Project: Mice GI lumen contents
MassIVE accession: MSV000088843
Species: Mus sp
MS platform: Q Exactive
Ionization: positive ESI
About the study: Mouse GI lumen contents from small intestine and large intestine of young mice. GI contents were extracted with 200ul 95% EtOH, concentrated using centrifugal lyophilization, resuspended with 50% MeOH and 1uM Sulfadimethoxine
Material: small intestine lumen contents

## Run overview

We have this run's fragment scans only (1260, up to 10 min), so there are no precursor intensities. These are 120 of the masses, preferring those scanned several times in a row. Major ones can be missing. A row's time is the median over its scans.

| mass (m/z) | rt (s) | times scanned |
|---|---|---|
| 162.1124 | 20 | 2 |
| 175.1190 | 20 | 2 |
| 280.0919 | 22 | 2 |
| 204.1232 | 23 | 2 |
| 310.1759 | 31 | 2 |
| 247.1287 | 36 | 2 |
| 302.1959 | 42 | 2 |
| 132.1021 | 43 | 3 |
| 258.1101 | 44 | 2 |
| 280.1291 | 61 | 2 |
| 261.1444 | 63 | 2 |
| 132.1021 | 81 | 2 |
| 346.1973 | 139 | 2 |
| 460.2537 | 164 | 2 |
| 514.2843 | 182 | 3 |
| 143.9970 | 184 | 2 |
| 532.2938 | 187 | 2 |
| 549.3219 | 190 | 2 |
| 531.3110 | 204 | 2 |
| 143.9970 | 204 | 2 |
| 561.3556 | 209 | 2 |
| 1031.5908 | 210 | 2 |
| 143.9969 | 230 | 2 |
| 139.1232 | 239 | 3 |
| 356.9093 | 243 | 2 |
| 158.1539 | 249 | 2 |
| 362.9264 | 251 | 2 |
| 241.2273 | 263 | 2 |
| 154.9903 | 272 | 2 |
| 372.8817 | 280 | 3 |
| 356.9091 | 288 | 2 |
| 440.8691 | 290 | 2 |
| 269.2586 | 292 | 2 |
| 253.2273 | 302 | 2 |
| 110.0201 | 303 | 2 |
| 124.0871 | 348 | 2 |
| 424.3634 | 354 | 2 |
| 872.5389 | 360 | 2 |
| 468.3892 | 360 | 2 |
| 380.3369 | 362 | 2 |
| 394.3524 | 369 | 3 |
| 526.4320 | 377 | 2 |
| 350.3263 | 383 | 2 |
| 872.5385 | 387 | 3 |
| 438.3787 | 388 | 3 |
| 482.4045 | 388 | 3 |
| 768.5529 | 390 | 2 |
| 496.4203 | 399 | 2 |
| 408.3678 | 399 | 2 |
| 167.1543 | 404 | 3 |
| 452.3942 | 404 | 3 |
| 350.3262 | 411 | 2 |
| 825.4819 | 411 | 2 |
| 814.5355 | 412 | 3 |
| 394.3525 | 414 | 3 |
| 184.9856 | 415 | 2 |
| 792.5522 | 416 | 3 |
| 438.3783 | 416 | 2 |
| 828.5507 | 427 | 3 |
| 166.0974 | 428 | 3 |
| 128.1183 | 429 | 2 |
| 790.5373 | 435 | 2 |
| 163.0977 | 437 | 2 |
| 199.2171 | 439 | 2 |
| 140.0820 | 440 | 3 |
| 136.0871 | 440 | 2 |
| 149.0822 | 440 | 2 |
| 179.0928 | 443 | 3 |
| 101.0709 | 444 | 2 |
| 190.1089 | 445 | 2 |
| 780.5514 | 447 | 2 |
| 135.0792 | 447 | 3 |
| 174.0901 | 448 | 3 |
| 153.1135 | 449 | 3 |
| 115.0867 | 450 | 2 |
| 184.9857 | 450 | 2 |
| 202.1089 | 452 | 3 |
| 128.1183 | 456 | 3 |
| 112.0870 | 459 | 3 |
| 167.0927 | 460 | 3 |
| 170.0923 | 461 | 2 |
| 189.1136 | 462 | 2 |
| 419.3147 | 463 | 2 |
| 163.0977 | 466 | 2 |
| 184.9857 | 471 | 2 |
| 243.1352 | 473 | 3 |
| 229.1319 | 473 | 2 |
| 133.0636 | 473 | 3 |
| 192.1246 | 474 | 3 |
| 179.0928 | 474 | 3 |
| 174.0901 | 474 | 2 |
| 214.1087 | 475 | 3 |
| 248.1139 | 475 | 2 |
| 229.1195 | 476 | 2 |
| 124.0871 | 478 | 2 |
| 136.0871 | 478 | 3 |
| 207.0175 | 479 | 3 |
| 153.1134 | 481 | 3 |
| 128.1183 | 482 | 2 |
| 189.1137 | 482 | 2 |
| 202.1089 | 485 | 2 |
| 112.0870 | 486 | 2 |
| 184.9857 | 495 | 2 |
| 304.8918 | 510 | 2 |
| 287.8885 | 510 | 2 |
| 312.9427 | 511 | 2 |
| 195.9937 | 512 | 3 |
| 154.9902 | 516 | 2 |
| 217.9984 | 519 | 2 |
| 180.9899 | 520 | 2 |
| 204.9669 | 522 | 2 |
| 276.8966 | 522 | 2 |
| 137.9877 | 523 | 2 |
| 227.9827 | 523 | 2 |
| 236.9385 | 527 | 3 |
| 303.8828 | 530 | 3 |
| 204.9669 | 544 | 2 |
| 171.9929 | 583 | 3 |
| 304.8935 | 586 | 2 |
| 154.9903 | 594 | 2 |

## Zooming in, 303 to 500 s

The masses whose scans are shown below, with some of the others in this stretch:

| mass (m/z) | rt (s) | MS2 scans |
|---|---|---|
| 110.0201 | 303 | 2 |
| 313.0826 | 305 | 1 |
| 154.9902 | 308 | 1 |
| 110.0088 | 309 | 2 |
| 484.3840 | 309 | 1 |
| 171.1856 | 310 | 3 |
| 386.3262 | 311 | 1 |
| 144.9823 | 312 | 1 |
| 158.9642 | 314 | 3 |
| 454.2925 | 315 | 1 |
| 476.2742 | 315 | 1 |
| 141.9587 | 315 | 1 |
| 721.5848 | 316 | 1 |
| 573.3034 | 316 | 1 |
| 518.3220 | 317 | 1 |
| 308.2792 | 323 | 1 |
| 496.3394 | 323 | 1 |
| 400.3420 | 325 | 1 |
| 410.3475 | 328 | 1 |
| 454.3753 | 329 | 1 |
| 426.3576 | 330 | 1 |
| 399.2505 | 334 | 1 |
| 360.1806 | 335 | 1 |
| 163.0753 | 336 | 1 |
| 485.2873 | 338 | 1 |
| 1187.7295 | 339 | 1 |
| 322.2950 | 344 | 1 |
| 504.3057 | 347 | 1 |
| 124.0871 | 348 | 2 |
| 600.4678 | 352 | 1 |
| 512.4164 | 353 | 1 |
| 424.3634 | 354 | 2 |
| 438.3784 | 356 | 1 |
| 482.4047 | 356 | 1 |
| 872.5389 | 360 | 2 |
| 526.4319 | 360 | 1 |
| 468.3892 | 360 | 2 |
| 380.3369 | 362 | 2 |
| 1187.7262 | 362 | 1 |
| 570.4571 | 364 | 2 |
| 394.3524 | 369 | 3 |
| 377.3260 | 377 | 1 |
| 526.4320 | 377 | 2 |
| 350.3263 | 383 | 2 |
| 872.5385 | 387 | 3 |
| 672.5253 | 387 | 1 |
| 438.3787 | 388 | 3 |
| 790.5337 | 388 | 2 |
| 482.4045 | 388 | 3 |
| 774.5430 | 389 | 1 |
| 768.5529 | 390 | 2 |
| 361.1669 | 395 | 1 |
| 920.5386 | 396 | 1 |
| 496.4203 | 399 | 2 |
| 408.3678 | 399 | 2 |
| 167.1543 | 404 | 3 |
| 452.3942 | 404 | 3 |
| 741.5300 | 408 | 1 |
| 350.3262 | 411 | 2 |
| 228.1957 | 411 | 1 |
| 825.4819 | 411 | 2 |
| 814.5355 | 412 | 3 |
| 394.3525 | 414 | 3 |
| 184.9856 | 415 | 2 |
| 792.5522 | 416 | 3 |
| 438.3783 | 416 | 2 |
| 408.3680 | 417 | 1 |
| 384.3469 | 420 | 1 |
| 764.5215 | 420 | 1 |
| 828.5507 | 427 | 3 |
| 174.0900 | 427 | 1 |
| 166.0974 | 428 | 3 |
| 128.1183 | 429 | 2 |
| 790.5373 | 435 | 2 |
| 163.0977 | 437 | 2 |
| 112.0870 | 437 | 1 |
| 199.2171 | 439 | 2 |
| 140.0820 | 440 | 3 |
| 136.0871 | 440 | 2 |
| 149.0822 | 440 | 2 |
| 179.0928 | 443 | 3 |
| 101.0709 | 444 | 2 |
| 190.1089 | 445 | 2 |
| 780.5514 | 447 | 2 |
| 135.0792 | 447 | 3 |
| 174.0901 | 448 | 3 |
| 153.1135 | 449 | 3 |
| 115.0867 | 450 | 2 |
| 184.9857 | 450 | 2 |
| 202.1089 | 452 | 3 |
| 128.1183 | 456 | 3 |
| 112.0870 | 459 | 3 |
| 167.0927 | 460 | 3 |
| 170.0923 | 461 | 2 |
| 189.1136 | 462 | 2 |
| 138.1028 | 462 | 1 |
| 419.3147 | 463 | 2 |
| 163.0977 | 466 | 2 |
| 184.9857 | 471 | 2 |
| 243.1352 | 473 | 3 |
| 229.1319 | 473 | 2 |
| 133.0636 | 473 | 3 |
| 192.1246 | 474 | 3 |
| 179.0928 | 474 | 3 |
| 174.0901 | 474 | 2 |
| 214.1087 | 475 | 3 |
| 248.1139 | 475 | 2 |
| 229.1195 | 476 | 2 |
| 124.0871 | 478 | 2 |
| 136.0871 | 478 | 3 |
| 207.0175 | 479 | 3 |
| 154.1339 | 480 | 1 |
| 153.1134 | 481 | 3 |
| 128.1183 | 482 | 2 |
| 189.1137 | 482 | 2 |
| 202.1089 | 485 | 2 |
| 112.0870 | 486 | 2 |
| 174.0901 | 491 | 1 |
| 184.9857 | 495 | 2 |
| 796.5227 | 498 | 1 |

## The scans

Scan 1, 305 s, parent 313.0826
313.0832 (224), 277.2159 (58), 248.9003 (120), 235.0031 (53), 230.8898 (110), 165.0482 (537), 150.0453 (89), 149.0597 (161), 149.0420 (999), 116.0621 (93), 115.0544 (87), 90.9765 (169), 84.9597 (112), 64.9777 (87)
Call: Tentative composition C17H17N2S2+.
Fragment ions: 115.0544 C9H7+ loss of C8H10N2S2; 149.0420 C9H9S+ loss of C8H8N2S; 165.0482 C8H9N2S+ loss of C9H8S; 313.0832 C17H17N2S2+ precursor

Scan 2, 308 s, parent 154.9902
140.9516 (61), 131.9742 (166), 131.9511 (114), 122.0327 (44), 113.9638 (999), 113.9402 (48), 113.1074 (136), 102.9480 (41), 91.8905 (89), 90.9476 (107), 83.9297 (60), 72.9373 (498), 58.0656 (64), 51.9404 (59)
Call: Reads as inorganic or metal-containing ion.

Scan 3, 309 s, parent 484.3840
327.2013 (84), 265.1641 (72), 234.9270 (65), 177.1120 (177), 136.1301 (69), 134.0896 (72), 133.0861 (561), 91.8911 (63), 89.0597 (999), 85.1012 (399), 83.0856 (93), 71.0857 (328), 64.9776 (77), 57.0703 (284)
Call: [M+NH4]+ of C24H50O8; a weak lead is CCCCCCCCCCOCCOCCOCCOCCOCCOCCOCCO or something close to it. Likely class: Organooxygen compounds.
Fragment ions: 57.0703 C4H9+; 71.0857 C5H11+; 83.0856 C6H11+; 85.1012 C6H13+; 89.0597 C4H9O2+; 133.0861 C6H13O3+; 177.1120 C8H17O4+; 265.1641 C12H25O6+; 327.2013 C14H31O8+ loss of C10H23N

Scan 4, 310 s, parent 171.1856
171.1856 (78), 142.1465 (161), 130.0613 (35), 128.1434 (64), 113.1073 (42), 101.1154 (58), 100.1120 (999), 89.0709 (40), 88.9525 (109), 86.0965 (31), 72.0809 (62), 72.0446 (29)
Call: Likely formula C10H22N2 ([M+H]+, ion C10H23N2+).
Fragment ions: 72.0809 C4H10N+ loss of C6H13N; 100.1120 C6H14N+ loss of C4H9N; 113.1073 C6H13N2+ loss of C4H10; 128.1434 C8H18N+ loss of C2H5N; 171.1856 C10H23N2+ precursor
Structure candidates for C10H22N2 [M+H]+, most likely first: N,N,N',N'-tetraethylethene-1,2-diamine, CCN(C=CN(CC)CC)CC (17%); none of these (83%)

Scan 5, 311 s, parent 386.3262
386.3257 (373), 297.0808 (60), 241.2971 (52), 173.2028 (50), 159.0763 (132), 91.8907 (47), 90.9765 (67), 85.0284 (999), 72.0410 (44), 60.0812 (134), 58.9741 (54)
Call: Tentative composition C22H44NO4+. Likely class: Fatty Acyls.
Fragment ions: 60.0812 C3H10N+; 85.0284 C4H5O2+; 386.3257 C22H44NO4+ precursor

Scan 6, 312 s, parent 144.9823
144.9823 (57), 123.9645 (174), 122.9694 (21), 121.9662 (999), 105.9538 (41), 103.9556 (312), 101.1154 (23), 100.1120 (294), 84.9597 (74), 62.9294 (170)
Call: Reads as inorganic or metal-containing ion.

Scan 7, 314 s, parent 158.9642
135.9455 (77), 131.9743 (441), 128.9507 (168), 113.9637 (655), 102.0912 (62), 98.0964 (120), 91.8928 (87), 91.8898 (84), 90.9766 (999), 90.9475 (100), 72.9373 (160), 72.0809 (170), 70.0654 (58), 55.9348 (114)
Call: Reads as salt cluster ion.

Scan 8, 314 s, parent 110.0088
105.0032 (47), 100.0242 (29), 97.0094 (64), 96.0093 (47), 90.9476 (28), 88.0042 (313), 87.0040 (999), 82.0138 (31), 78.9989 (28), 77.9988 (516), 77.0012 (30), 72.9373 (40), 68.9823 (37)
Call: Reads as magnesium adduct ion (MgC3H4NO2+).

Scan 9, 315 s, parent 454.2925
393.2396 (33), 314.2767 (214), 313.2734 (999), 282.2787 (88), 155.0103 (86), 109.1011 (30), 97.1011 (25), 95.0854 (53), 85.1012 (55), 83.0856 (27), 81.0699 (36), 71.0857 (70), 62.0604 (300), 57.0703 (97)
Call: Fragments are those of a lysophosphatidylethanolamine. Mass fits LPE 16:0, C21H44NO7P, as [M+H]+.
Fragment ions: 57.0703 C4H9+; 62.0604 C2H8NO+; 71.0857 C5H11+; 85.1012 C6H13+; 95.0854 C7H11+; 155.0103 C3H8O5P+; 282.2787 C18H36NO+ loss of C3H9O6P; 313.2734 C19H37O3+ loss of C2H8NO4P

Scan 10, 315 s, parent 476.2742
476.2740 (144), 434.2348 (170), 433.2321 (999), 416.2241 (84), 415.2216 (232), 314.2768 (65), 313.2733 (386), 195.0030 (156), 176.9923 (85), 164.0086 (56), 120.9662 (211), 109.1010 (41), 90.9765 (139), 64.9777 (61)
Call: Comes out with scan 9, and together they fit one molecule, C21H44NO7P, as [M+H]+ there and [M+Na]+ here. C21H44NO7P, [M+Na]+: LPE 16:0 or an isomer (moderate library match). Class: lysophosphatidylethanolamine.
Fragment ions: 164.0086 C2H8NNaO4P+; 176.9923 C3H7NaO5P+; 195.0030 C3H9NaO6P+; 313.2733 C19H37O3+ loss of C2H7NNaO4P; 415.2216 C19H37NaO6P+ loss of C2H7NO; 433.2321 C19H39NaO7P+ loss of C2H5N; 476.2740 C21H44NNaO7P+ precursor

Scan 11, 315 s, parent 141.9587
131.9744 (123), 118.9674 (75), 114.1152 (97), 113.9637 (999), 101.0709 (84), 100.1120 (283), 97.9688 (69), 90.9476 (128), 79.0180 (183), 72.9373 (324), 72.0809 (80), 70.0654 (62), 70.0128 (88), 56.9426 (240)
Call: Reads as inorganic or metal-containing ion.

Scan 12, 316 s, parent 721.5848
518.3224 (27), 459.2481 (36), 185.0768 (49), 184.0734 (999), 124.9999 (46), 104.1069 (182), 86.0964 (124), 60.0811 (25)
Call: Ranked ion formulas (unconfirmed): C39H82N2O7P+ 0.82. The first would be C39H81N2O7P as [M+H]+. Assuming C39H82N2O7P+: fragments: 184.0734 C5H15NO4P+, 124.9999 C2H6O4P+, 104.1069 C5H14NO+, 86.0964 C5H12N+.

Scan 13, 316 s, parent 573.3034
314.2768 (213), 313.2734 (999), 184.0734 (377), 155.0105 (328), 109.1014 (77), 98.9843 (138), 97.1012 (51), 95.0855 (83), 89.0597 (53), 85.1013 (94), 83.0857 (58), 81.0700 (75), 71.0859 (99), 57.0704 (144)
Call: Ranked ion formulas (unconfirmed): C25H50O12P+ 0.75; C30H46NaO9+ 0.21. The first would be C25H49O12P as [M+H]+. Assuming C25H50O12P+: assigned ions: 313.2734 C19H37O3+, 155.0105 C3H8O5P+, 109.1014 C8H13+, 98.9843 H4O4P+, 97.1012 C7H13+, 95.0855 C7H11+, 89.0597 C4H9O2+, 85.1013 C6H13+, 83.0857 C6H11+, 81.0700 C6H9+, 71.0859 C5H11+, 57.0704 C4H9+.

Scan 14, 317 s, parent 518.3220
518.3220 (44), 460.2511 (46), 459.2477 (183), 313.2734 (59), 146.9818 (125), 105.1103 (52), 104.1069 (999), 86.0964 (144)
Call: C24H50NO7P, seen as [M+Na]+: LPC 16:0. Class: lysophosphatidylcholine.
Fragment ions: 86.0964 C5H12N+; 104.1069 C5H14NO+; 146.9818 C2H5NaO4P+; 313.2734 C19H37O3+; 459.2477 C21H41NaO7P+ loss of C3H9N; 518.3220 C24H50NNaO7P+ precursor

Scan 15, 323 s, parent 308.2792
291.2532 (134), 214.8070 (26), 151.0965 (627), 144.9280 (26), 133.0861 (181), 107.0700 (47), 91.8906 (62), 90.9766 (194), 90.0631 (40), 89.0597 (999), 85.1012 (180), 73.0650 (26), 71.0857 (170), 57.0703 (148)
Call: Likely formula C16H34O4 ([M+NH4]+, ion C16H38NO4+). Likely class: Organooxygen compounds.
Fragment ions: 57.0703 C4H9+; 71.0857 C5H11+; 85.1012 C6H13+; 107.0700 C4H11O3+; 151.0965 C6H15O4+ loss of C10H23N; 291.2532 C16H35O4+ loss of NH3
Structure candidates for C16H34O4 [M+NH4]+, most likely first: 2-[2-(2-decoxyethoxy)ethoxy]ethanol, CCCCCCCCCCOCCOCCOCCO (49%); 2-[2-[2-(8-methylnonoxy)ethoxy]ethoxy]ethanol, CC(C)CCCCCCCOCCOCCOCCO (14%); 2-[2-[2-(3-methylnonoxy)ethoxy]ethoxy]ethanol, CCCCCCC(C)CCOCCOCCOCCO (6%); 2-[2-[2-(7-methylnonoxy)ethoxy]ethoxy]ethanol, CCC(C)CCCCCCOCCOCCOCCO (4%); none of these (27%)

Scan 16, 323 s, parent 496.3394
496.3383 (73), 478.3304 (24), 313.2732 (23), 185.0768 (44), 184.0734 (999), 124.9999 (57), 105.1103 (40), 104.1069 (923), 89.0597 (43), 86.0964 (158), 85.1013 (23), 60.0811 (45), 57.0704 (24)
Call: [M+H]+ of LPC 16:0, C24H50NO7P (rule-based lipid annotation).
Fragment ions: 60.0811 C3H10N+; 86.0964 C5H12N+; 104.1069 C5H14NO+; 124.9999 C2H6O4P+; 184.0734 C5H15NO4P+; 496.3383 C24H51NO7P+ precursor

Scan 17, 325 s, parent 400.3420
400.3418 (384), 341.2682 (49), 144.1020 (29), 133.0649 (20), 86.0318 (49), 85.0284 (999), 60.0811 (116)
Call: Ion formula C23H46NO4+; adduct and structure open. Likely class: Fatty Acyls.
Fragment ions: 60.0811 C3H10N+; 85.0284 C4H5O2+; 341.2682 C20H37O4+ loss of C3H9N; 400.3418 C23H46NO4+ precursor

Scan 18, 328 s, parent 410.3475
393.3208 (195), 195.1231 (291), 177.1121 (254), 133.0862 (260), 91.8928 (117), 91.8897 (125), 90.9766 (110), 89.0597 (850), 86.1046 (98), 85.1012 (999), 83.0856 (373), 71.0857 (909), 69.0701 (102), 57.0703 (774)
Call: Likely formula C21H44O6 ([M+NH4]+, ion C21H48NO6+). Likely class: Organooxygen compounds.
Fragment ions: 57.0703 C4H9+; 69.0701 C5H9+; 71.0857 C5H11+; 83.0856 C6H11+; 85.1012 C6H13+; 195.1231 C8H19O5+; 393.3208 C21H45O6+ loss of NH3
Structure candidates for C21H44O6 [M+NH4]+, most likely first: CCCCCCCCCCOCC(C)OCCOCCOCCOCCO (in silico) (9%); CCCCCCCCCCOCCCOCCOCCOCCOCCO (in silico) (5%); none of these (86%)

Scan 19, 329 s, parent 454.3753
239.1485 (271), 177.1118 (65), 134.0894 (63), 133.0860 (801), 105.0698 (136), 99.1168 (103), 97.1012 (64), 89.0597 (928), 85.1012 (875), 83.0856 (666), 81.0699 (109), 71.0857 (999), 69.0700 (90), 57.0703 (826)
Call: Likely formula C23H48O7 ([M+NH4]+, ion C23H52NO7+). Likely class: Organooxygen compounds.
Fragment ions: 57.0703 C4H9+; 69.0700 C5H9+; 71.0857 C5H11+; 81.0699 C6H9+; 83.0856 C6H11+; 85.1012 C6H13+; 89.0597 C4H9O2+; 97.1012 C7H13+; 99.1168 C7H15+; 105.0698 C8H9+; 133.0860 C6H13O3+; 177.1118 C8H17O4+; 239.1485 C10H23O6+
Structure candidates for C23H48O7 [M+NH4]+, most likely first: CCCCCCCCCCOCC(C)OCCOCCOCCOCCOCCO (in silico) (17%); none of these (83%)

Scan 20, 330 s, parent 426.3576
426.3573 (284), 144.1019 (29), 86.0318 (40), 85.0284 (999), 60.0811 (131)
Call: Ion formula C25H48NO4+; adduct and structure open. Likely class: Fatty Acyls.
Fragment ions: 60.0811 C3H10N+; 85.0284 C4H5O2+; 426.3573 C25H48NO4+ precursor

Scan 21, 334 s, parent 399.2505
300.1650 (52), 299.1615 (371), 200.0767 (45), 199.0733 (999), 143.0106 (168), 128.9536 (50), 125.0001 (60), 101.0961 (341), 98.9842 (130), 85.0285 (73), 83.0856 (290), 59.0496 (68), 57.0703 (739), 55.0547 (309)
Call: Tri(butoxyethyl)phosphate, CCCCOCCOP(=O)(OCCOCCCC)OCCOCCCC; C18H39O7P, [M+H]+. No standard was run. Likely class: Organic phosphoric acids and derivatives.
Fragment ions: 55.0547 C4H7+; 57.0703 C4H9+; 59.0496 C3H7O+; 83.0856 C6H11+; 85.0285 C4H5O2+; 98.9842 H4O4P+; 101.0961 C6H13O+; 125.0001 C2H6O4P+; 143.0106 C2H8O5P+; 199.0733 C6H16O5P+; 299.1615 C12H28O6P+ loss of C6H12O
Structure candidates for C18H39O7P [M+H]+, most likely first: Tri(butoxyethyl)phosphate, CCCCOCCOP(=O)(OCCOCCCC)OCCOCCCC (97%); none of these (3%)

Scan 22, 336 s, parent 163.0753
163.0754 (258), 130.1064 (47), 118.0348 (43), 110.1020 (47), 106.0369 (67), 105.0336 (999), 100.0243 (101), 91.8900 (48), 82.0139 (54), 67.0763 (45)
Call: Ion formula C10H11O2+; adduct and structure open. May be an in-source fragment.
Fragment ions: 105.0336 C7H5O+ loss of C3H6O; 163.0754 C10H11O2+ precursor

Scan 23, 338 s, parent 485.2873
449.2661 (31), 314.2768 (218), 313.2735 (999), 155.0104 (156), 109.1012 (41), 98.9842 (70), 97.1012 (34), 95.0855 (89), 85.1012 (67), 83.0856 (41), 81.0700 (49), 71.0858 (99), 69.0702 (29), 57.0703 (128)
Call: [M+H]+ of C22H45O9P. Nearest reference: LPG 16:0; the fit is partial. The spectrum gives chain length, not branching or attachment site. Class: lysophosphatidylglycerol.
Fragment ions: 109.1012 C8H13+; 155.0104 C3H8O5P+; 313.2735 C19H37O3+ loss of C3H9O6P; 449.2661 C22H42O7P+ loss of 2 H2O

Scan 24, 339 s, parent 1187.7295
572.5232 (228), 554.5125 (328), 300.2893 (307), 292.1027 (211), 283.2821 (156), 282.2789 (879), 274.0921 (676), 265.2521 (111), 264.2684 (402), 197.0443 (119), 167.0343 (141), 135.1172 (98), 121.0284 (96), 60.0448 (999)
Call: Fragments with one fitting formula: 135.1172 C10H15+, 60.0448 C2H6NO+.

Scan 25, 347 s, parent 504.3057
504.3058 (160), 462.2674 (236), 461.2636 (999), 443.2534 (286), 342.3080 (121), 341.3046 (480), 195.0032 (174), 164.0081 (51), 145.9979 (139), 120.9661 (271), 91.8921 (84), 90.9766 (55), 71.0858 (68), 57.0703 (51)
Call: Tentative: LPE 18:0 (C23H48NO7P, [M+Na]+). Belongs to lysophosphatidylethanolamine.
Fragment ions: 145.9979 C2H6NNaO3P+; 164.0081 C2H8NNaO4P+; 195.0032 C3H9NaO6P+; 341.3046 C21H41O3+ loss of C2H7NNaO4P; 443.2534 C21H41NaO6P+ loss of C2H7NO; 461.2636 C21H43NaO7P+ loss of C2H5N; 504.3058 C23H48NNaO7P+ precursor

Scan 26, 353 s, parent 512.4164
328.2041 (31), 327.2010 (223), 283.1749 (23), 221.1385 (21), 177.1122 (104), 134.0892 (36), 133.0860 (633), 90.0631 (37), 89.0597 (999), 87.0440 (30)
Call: Likely formula C26H54O8 ([M+NH4]+, ion C26H58NO8+). Likely class: Organooxygen compounds.
Fragment ions: 89.0597 C4H9O2+; 133.0860 C6H13O3+; 177.1122 C8H17O4+; 327.2010 C14H31O8+ loss of C12H27N

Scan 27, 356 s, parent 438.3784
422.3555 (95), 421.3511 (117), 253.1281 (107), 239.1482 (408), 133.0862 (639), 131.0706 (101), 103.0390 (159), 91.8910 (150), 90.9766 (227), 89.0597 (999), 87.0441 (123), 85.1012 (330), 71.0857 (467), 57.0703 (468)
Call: Likely formula C23H48O6 ([M+NH4]+, ion C23H52NO6+). Likely class: Organooxygen compounds.
Fragment ions: 57.0703 C4H9+; 71.0857 C5H11+; 85.1012 C6H13+; 87.0441 C4H7O2+; 103.0390 C4H7O3+; 131.0706 C6H11O3+; 239.1482 C10H23O6+ loss of C13H29N; 421.3511 C23H49O6+ loss of NH3
Structure candidates for C23H48O6 [M+NH4]+, most likely first: 2-[2-[2-[2-(2-tridecoxyethoxy)ethoxy]ethoxy]ethoxy]ethanol, CCCCCCCCCCCCCOCCOCCOCCOCCOCCO (49%); none of these (51%)

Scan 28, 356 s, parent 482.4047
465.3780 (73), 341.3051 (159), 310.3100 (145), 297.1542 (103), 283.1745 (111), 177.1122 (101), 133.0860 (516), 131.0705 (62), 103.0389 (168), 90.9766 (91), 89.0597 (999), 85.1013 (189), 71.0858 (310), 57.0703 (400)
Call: Likely formula C25H52O7 ([M+NH4]+, ion C25H56NO7+). Likely class: Organooxygen compounds.
Fragment ions: 57.0703 C4H9+; 71.0858 C5H11+; 85.1013 C6H13+; 103.0389 C4H7O3+; 131.0705 C6H11O3+; 283.1745 C12H27O7+ loss of C13H29N; 465.3780 C25H53O7+ loss of NH3
Structure candidates for C25H52O7 [M+NH4]+, most likely first: CCCCCCCCCCCCCOCCOCCOCCOCCOCCOCCO (48%); none of these (52%)

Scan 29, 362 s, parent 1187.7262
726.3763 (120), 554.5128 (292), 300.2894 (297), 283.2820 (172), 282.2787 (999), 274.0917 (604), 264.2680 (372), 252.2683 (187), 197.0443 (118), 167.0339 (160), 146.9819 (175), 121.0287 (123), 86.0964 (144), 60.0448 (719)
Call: Fragments with one fitting formula: 86.0964 C5H12N+, 60.0448 C2H6NO+.

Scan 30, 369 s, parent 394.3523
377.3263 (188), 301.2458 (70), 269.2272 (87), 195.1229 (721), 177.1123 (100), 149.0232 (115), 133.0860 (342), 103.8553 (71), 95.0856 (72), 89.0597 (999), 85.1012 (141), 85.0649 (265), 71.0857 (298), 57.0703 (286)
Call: Likely formula C21H44O5 ([M+NH4]+, ion C21H48NO5+). Likely class: Organooxygen compounds.
Fragment ions: 57.0703 C4H9+; 71.0857 C5H11+; 85.0649 C5H9O+; 85.1012 C6H13+; 95.0856 C7H11+; 195.1229 C8H19O5+ loss of C13H29N; 377.3263 C21H45O5+ loss of NH3

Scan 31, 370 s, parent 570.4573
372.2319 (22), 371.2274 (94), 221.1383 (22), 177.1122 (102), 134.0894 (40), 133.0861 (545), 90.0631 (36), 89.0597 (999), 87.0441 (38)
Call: Likely formula C29H60O9 ([M+NH4]+, ion C29H64NO9+). Likely class: Organooxygen compounds.
Fragment ions: 89.0597 C4H9O2+; 133.0861 C6H13O3+; 177.1122 C8H17O4+; 371.2274 C16H35O9+ loss of C13H29N
Structure candidates for C29H60O9 [M+NH4]+, most likely first: CCCCCCCCCCCC(C)OCCOCCOCCOCCOCCOCCOCCOCCO (26%); CCCCCCCCCCCCCOCCOCCOCCOCCOCCOCCOCCOCCO (14%); CCCCCCCCCCC(CC)OCCOCCOCCOCCOCCOCCOCCOCCO (in silico) (4%); CCCCCCC(CCCCCC)OCCOCCOCCOCCOCCOCCOCCOCCO (in silico) (3%); none of these (53%)

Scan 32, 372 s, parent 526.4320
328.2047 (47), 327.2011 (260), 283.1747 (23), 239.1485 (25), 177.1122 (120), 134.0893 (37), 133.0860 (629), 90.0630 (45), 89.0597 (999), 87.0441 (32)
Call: Likely formula C27H56O8 ([M+NH4]+, ion C27H60NO8+). Likely class: Organooxygen compounds.
Fragment ions: 327.2011 C14H31O8+ loss of C13H29N
Structure candidates for C27H56O8 [M+NH4]+, most likely first: CCCCCCCCCCCCCOCCOCCOCCOCCOCCOCCOCCO (19%); CCCCCCCCCCCC(C)OCCOCCOCCOCCOCCOCCOCCO (in silico) (10%); none of these (71%)

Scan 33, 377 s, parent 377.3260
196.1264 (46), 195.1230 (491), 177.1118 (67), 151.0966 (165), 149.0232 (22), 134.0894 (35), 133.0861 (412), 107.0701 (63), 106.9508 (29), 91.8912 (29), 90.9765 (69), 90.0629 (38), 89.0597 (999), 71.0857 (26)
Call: Likely formula C21H44O5 ([M+H]+, ion C21H45O5+). Likely class: Organooxygen compounds.
Fragment ions: 107.0701 C4H11O3+; 151.0966 C6H15O4+; 195.1230 C8H19O5+ loss of C13H26
Structure candidates for C21H44O5 [M+H]+, most likely first: 2-[2-[2-(2-tridecoxyethoxy)ethoxy]ethoxy]ethanol, CCCCCCCCCCCCCOCCOCCOCCOCCO (46%); 2-[2-[2-[2-(11-methyldodecoxy)ethoxy]ethoxy]ethoxy]ethanol, CC(C)CCCCCCCCCCOCCOCCOCCOCCO (3%); none of these (51%)

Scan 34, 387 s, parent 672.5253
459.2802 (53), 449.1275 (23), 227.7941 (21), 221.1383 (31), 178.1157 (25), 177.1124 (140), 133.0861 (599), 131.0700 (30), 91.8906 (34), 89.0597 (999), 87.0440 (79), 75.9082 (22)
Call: Likely formula C34H70O11 ([M+NH4]+, ion C34H74NO11+). Likely class: Organooxygen compounds.
Fragment ions: 87.0440 C4H7O2+; 89.0597 C4H9O2+; 133.0861 C6H13O3+; 177.1124 C8H17O4+; 459.2802 C20H43O11+
Structure candidates for C34H70O11 [M+NH4]+, most likely first: CCCCCCCCCCCCCCOCCOCCOCCOCCOCCOCCOCCOCCOCCOCCO (28%); CCCCCCCCCCCCC(C)OCCOCCOCCOCCOCCOCCOCCOCCOCCOCCO (in silico) (5%); none of these (67%)

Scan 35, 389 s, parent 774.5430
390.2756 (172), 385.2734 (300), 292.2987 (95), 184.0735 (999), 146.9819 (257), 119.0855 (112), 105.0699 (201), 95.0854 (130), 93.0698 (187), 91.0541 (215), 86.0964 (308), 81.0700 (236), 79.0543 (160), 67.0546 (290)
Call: Ion formula C45H77NO7P+; adduct and structure open. Likely class: Glycerophospholipids. This scan alone may not settle the call.
Fragment ions: 67.0546 C5H7+; 79.0543 C6H7+; 81.0700 C6H9+; 86.0964 C5H12N+; 91.0541 C7H7+; 93.0698 C7H9+; 95.0854 C7H11+; 105.0699 C8H9+; 119.0855 C9H11+; 184.0735 C5H15NO4P+; 385.2734 C25H37O3+; 390.2756 C20H41NO4P+

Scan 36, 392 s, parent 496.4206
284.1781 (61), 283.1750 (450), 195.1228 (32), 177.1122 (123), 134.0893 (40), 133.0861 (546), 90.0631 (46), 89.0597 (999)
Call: Likely formula C26H54O7 ([M+NH4]+, ion C26H58NO7+). Likely class: Organooxygen compounds.
Fragment ions: 283.1750 C12H27O7+

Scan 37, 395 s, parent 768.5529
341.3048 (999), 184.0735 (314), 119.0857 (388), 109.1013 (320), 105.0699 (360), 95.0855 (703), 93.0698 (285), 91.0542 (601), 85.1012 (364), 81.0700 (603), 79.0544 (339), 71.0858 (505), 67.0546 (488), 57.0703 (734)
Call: Ion formula C43H79NO8P+; adduct and structure open. Likely class: Glycerophospholipids.
Fragment ions: 57.0703 C4H9+; 67.0546 C5H7+; 71.0858 C5H11+; 79.0544 C6H7+; 81.0700 C6H9+; 85.1012 C6H13+; 91.0542 C7H7+; 93.0698 C7H9+; 95.0855 C7H11+; 105.0699 C8H9+; 109.1013 C8H13+; 119.0857 C9H11+; 184.0735 C5H15NO4P+; 341.3048 C21H41O3+

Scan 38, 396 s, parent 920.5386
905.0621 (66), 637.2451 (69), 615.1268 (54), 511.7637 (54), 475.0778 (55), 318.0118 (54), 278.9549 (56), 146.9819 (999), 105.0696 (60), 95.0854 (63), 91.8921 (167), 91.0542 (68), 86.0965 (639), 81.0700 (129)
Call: Fragments with one fitting formula: 105.0696 C8H9+, 95.0854 C7H11+, 91.0542 C7H7+, 86.0965 C5H12N+, 81.0700 C6H9+.

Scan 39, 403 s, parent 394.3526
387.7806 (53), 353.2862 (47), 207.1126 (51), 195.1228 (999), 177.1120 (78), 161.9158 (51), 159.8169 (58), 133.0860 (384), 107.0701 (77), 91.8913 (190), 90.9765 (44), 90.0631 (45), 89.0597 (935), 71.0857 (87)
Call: Likely formula C21H44O5 ([M+NH4]+, ion C21H48NO5+). Likely class: Organooxygen compounds.
Fragment ions: 71.0857 C5H11+; 107.0701 C4H11O3+; 195.1228 C8H19O5+ loss of C13H29N
Structure candidates for C21H44O5 [M+NH4]+, most likely first: 2-[2-[2-(2-tridecoxyethoxy)ethoxy]ethoxy]ethanol, CCCCCCCCCCCCCOCCOCCOCCOCCO (13%); 2-[2-[2-(2-tridecan-7-yloxyethoxy)ethoxy]ethoxy]ethanol, CCCCCCC(CCCCCC)OCCOCCOCCOCCO (6%); CCCCCCCCCCCC(C)OCCOCCOCCOCCO (in silico) (4%); none of these (77%)

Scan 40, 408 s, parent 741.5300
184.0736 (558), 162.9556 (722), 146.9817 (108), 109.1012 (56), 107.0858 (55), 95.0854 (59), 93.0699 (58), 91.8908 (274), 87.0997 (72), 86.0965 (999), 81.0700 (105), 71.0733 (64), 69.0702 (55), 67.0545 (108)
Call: Fragments with one fitting formula: 109.1012 C8H13+, 107.0858 C8H11+, 95.0854 C7H11+, 93.0699 C7H9+, 86.0965 C5H12N+, 81.0700 C6H9+, 69.0702 C5H9+, 67.0545 C5H7+.

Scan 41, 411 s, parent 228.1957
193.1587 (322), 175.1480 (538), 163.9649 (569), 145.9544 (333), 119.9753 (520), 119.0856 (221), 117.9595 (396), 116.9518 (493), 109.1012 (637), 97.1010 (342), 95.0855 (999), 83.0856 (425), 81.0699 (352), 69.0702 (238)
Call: Ion formula C13H26NO2+; adduct and structure open.
Fragment ions: 69.0702 C5H9+ loss of C8H17NO2; 81.0699 C6H9+ loss of C7H17NO2; 83.0856 C6H11+ loss of C7H15NO2; 95.0855 C7H11+ loss of C6H15NO2; 97.1010 C7H13+ loss of C6H13NO2; 109.1012 C8H13+ loss of C5H13NO2; 119.0856 C9H11+; 175.1480 C13H19+ loss of 2 H2O + NH3; 193.1587 C13H21O+ loss of H2O + NH3

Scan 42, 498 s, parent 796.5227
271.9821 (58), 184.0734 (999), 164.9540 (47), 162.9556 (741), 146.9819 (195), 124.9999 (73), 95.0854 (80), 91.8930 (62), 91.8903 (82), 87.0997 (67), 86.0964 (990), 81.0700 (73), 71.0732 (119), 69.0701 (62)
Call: Fragments with one fitting formula: 95.0854 C7H11+, 86.0964 C5H12N+, 81.0700 C6H9+, 69.0701 C5H9+.

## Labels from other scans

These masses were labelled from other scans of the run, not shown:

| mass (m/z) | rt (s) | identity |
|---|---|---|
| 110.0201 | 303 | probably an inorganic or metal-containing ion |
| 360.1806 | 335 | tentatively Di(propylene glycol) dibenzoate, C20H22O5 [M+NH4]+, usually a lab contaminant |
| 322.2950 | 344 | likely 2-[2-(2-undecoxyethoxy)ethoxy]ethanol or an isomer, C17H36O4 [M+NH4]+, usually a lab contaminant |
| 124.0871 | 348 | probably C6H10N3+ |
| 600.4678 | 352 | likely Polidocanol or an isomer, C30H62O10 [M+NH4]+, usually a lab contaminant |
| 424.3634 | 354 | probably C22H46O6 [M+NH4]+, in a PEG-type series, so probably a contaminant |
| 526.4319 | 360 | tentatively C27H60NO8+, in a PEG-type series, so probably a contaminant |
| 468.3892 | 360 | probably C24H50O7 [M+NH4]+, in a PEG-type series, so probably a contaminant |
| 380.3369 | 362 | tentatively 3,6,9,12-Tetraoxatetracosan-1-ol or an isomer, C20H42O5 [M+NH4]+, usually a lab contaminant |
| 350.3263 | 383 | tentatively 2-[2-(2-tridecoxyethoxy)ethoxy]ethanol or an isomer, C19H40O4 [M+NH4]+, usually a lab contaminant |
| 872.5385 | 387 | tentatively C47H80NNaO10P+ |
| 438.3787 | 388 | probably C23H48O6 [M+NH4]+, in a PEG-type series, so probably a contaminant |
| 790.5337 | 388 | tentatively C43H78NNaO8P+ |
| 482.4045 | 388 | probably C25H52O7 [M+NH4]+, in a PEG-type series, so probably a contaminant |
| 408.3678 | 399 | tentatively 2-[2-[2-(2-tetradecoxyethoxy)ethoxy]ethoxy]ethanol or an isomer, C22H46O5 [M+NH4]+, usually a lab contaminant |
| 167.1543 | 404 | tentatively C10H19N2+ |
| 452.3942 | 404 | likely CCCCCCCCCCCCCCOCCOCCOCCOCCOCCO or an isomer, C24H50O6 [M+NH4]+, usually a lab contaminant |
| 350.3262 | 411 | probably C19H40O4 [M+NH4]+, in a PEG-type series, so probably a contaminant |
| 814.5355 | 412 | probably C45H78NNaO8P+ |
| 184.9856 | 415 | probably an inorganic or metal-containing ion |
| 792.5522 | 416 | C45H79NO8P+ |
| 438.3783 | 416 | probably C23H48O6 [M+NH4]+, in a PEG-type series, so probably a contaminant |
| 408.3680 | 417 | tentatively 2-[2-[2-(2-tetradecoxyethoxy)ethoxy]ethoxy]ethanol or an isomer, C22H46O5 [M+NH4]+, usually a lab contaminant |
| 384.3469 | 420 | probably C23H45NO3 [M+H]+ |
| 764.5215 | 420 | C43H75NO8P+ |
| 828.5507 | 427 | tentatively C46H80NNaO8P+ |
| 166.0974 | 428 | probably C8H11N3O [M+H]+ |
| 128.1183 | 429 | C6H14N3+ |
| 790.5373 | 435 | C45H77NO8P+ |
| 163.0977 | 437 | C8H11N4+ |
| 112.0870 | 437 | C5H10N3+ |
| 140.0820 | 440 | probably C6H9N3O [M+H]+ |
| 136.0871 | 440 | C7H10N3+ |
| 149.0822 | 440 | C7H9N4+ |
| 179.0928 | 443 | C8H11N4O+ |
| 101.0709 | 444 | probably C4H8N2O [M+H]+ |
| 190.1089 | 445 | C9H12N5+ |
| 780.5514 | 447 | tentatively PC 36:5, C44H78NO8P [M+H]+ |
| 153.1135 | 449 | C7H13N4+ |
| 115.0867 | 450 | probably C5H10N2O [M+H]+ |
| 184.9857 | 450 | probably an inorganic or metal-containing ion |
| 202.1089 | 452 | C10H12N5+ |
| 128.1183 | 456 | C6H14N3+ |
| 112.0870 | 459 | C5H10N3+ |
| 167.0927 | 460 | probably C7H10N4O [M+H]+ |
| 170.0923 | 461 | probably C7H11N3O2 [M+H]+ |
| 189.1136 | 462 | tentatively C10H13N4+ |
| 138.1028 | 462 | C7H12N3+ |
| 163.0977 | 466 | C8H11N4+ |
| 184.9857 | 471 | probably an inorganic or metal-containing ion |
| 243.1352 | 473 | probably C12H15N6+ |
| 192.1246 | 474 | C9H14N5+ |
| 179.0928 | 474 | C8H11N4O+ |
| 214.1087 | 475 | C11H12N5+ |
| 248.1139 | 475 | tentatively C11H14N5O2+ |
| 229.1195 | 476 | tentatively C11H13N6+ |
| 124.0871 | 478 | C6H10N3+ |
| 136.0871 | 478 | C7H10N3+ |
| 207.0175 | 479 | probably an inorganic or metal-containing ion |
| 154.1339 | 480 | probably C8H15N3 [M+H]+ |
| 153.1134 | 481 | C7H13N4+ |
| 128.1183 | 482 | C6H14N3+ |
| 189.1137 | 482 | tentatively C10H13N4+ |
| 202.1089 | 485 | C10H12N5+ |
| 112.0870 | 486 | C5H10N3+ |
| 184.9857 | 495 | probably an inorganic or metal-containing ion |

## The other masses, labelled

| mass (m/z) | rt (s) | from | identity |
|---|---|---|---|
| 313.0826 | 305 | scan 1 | tentatively C17H17N2S2+ |
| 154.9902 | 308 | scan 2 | probably an inorganic or metal-containing ion |
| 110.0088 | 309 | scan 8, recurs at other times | probably a magnesium adduct ion (perhaps background, or a peak's tail) |
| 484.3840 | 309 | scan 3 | tentatively CCCCCCCCCCOCCOCCOCCOCCOCCOCCOCCO or an isomer, C24H50O8 [M+NH4]+, usually a lab contaminant |
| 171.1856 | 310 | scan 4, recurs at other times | probably C10H22N2 [M+H]+ (perhaps background, or a peak's tail) |
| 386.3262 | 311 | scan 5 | tentatively C22H44NO4+ |
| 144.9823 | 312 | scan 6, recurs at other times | probably an inorganic or metal-containing ion (perhaps background, or a peak's tail) |
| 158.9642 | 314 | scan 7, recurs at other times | probably a salt cluster ion (perhaps background, or a peak's tail) |
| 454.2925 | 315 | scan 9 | LPE 16:0, C21H44NO7P [M+H]+ |
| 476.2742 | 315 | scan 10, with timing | probably [M+Na]+ of the molecule that gives 454.2925 (LPE 16:0) |
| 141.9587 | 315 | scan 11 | probably an inorganic or metal-containing ion |
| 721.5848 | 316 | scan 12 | unknown |
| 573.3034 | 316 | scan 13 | unknown |
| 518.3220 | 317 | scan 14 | putatively LPC 16:0, C24H50NO7P [M+Na]+ |
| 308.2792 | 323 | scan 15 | probably C16H34O4 [M+NH4]+ |
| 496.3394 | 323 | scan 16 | LPC 16:0, C24H50NO7P [M+H]+ |
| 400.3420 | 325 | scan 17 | C23H46NO4+ |
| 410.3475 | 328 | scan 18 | probably C21H44O6 [M+NH4]+ |
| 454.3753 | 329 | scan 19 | probably C23H48O7 [M+NH4]+ |
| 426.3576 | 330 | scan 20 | C25H48NO4+ |
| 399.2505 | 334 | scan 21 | Tri(butoxyethyl)phosphate, C18H39O7P [M+H]+, usually a lab contaminant |
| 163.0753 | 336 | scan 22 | C10H11O2+ |
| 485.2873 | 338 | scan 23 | tentatively LPG 16:0 or an isomer, C22H45O9P [M+H]+ |
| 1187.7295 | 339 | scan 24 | unknown |
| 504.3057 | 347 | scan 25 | tentatively LPE 18:0 or an isomer, C23H48NO7P [M+Na]+ |
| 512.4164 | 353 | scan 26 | probably C26H54O8 [M+NH4]+, in a PEG-type series, so probably a contaminant |
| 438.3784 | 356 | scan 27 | probably C23H48O6 [M+NH4]+, in a PEG-type series, so probably a contaminant |
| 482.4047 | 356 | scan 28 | probably C25H52O7 [M+NH4]+, in a PEG-type series, so probably a contaminant |
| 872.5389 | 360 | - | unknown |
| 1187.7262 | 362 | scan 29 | unknown |
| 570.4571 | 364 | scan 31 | probably C29H60O9 [M+NH4]+, in a PEG-type series, so probably a contaminant |
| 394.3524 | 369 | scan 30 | probably C21H44O5 [M+NH4]+, in a PEG-type series, so probably a contaminant |
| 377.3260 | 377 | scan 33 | probably C21H44O5 [M+H]+ |
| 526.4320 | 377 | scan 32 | probably C27H56O8 [M+NH4]+, in a PEG-type series, so probably a contaminant |
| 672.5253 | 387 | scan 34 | probably C34H70O11 [M+NH4]+, in a PEG-type series, so probably a contaminant |
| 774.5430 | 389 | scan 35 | probably C45H77NO7P+ |
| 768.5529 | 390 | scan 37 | C43H79NO8P+ |
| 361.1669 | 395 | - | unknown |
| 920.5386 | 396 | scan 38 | unknown |
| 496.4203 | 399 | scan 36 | probably C26H54O7 [M+NH4]+, in a PEG-type series, so probably a contaminant |
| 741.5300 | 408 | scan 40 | unknown |
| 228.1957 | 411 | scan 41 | C13H26NO2+ |
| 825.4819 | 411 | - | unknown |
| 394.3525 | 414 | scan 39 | probably C21H44O5 [M+NH4]+, in a PEG-type series, so probably a contaminant |
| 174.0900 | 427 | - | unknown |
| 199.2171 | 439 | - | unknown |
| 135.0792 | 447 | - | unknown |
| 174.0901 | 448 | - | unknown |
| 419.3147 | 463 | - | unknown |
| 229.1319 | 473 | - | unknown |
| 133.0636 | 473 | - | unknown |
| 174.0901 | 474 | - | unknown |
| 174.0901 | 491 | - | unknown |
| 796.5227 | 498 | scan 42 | unknown |

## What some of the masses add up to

- At 315 s, 2 masses probably come from one molecule, LPE 16:0 (C21H44NO7P): 454.2925 [M+H]+ and 476.2742 [M+Na]+.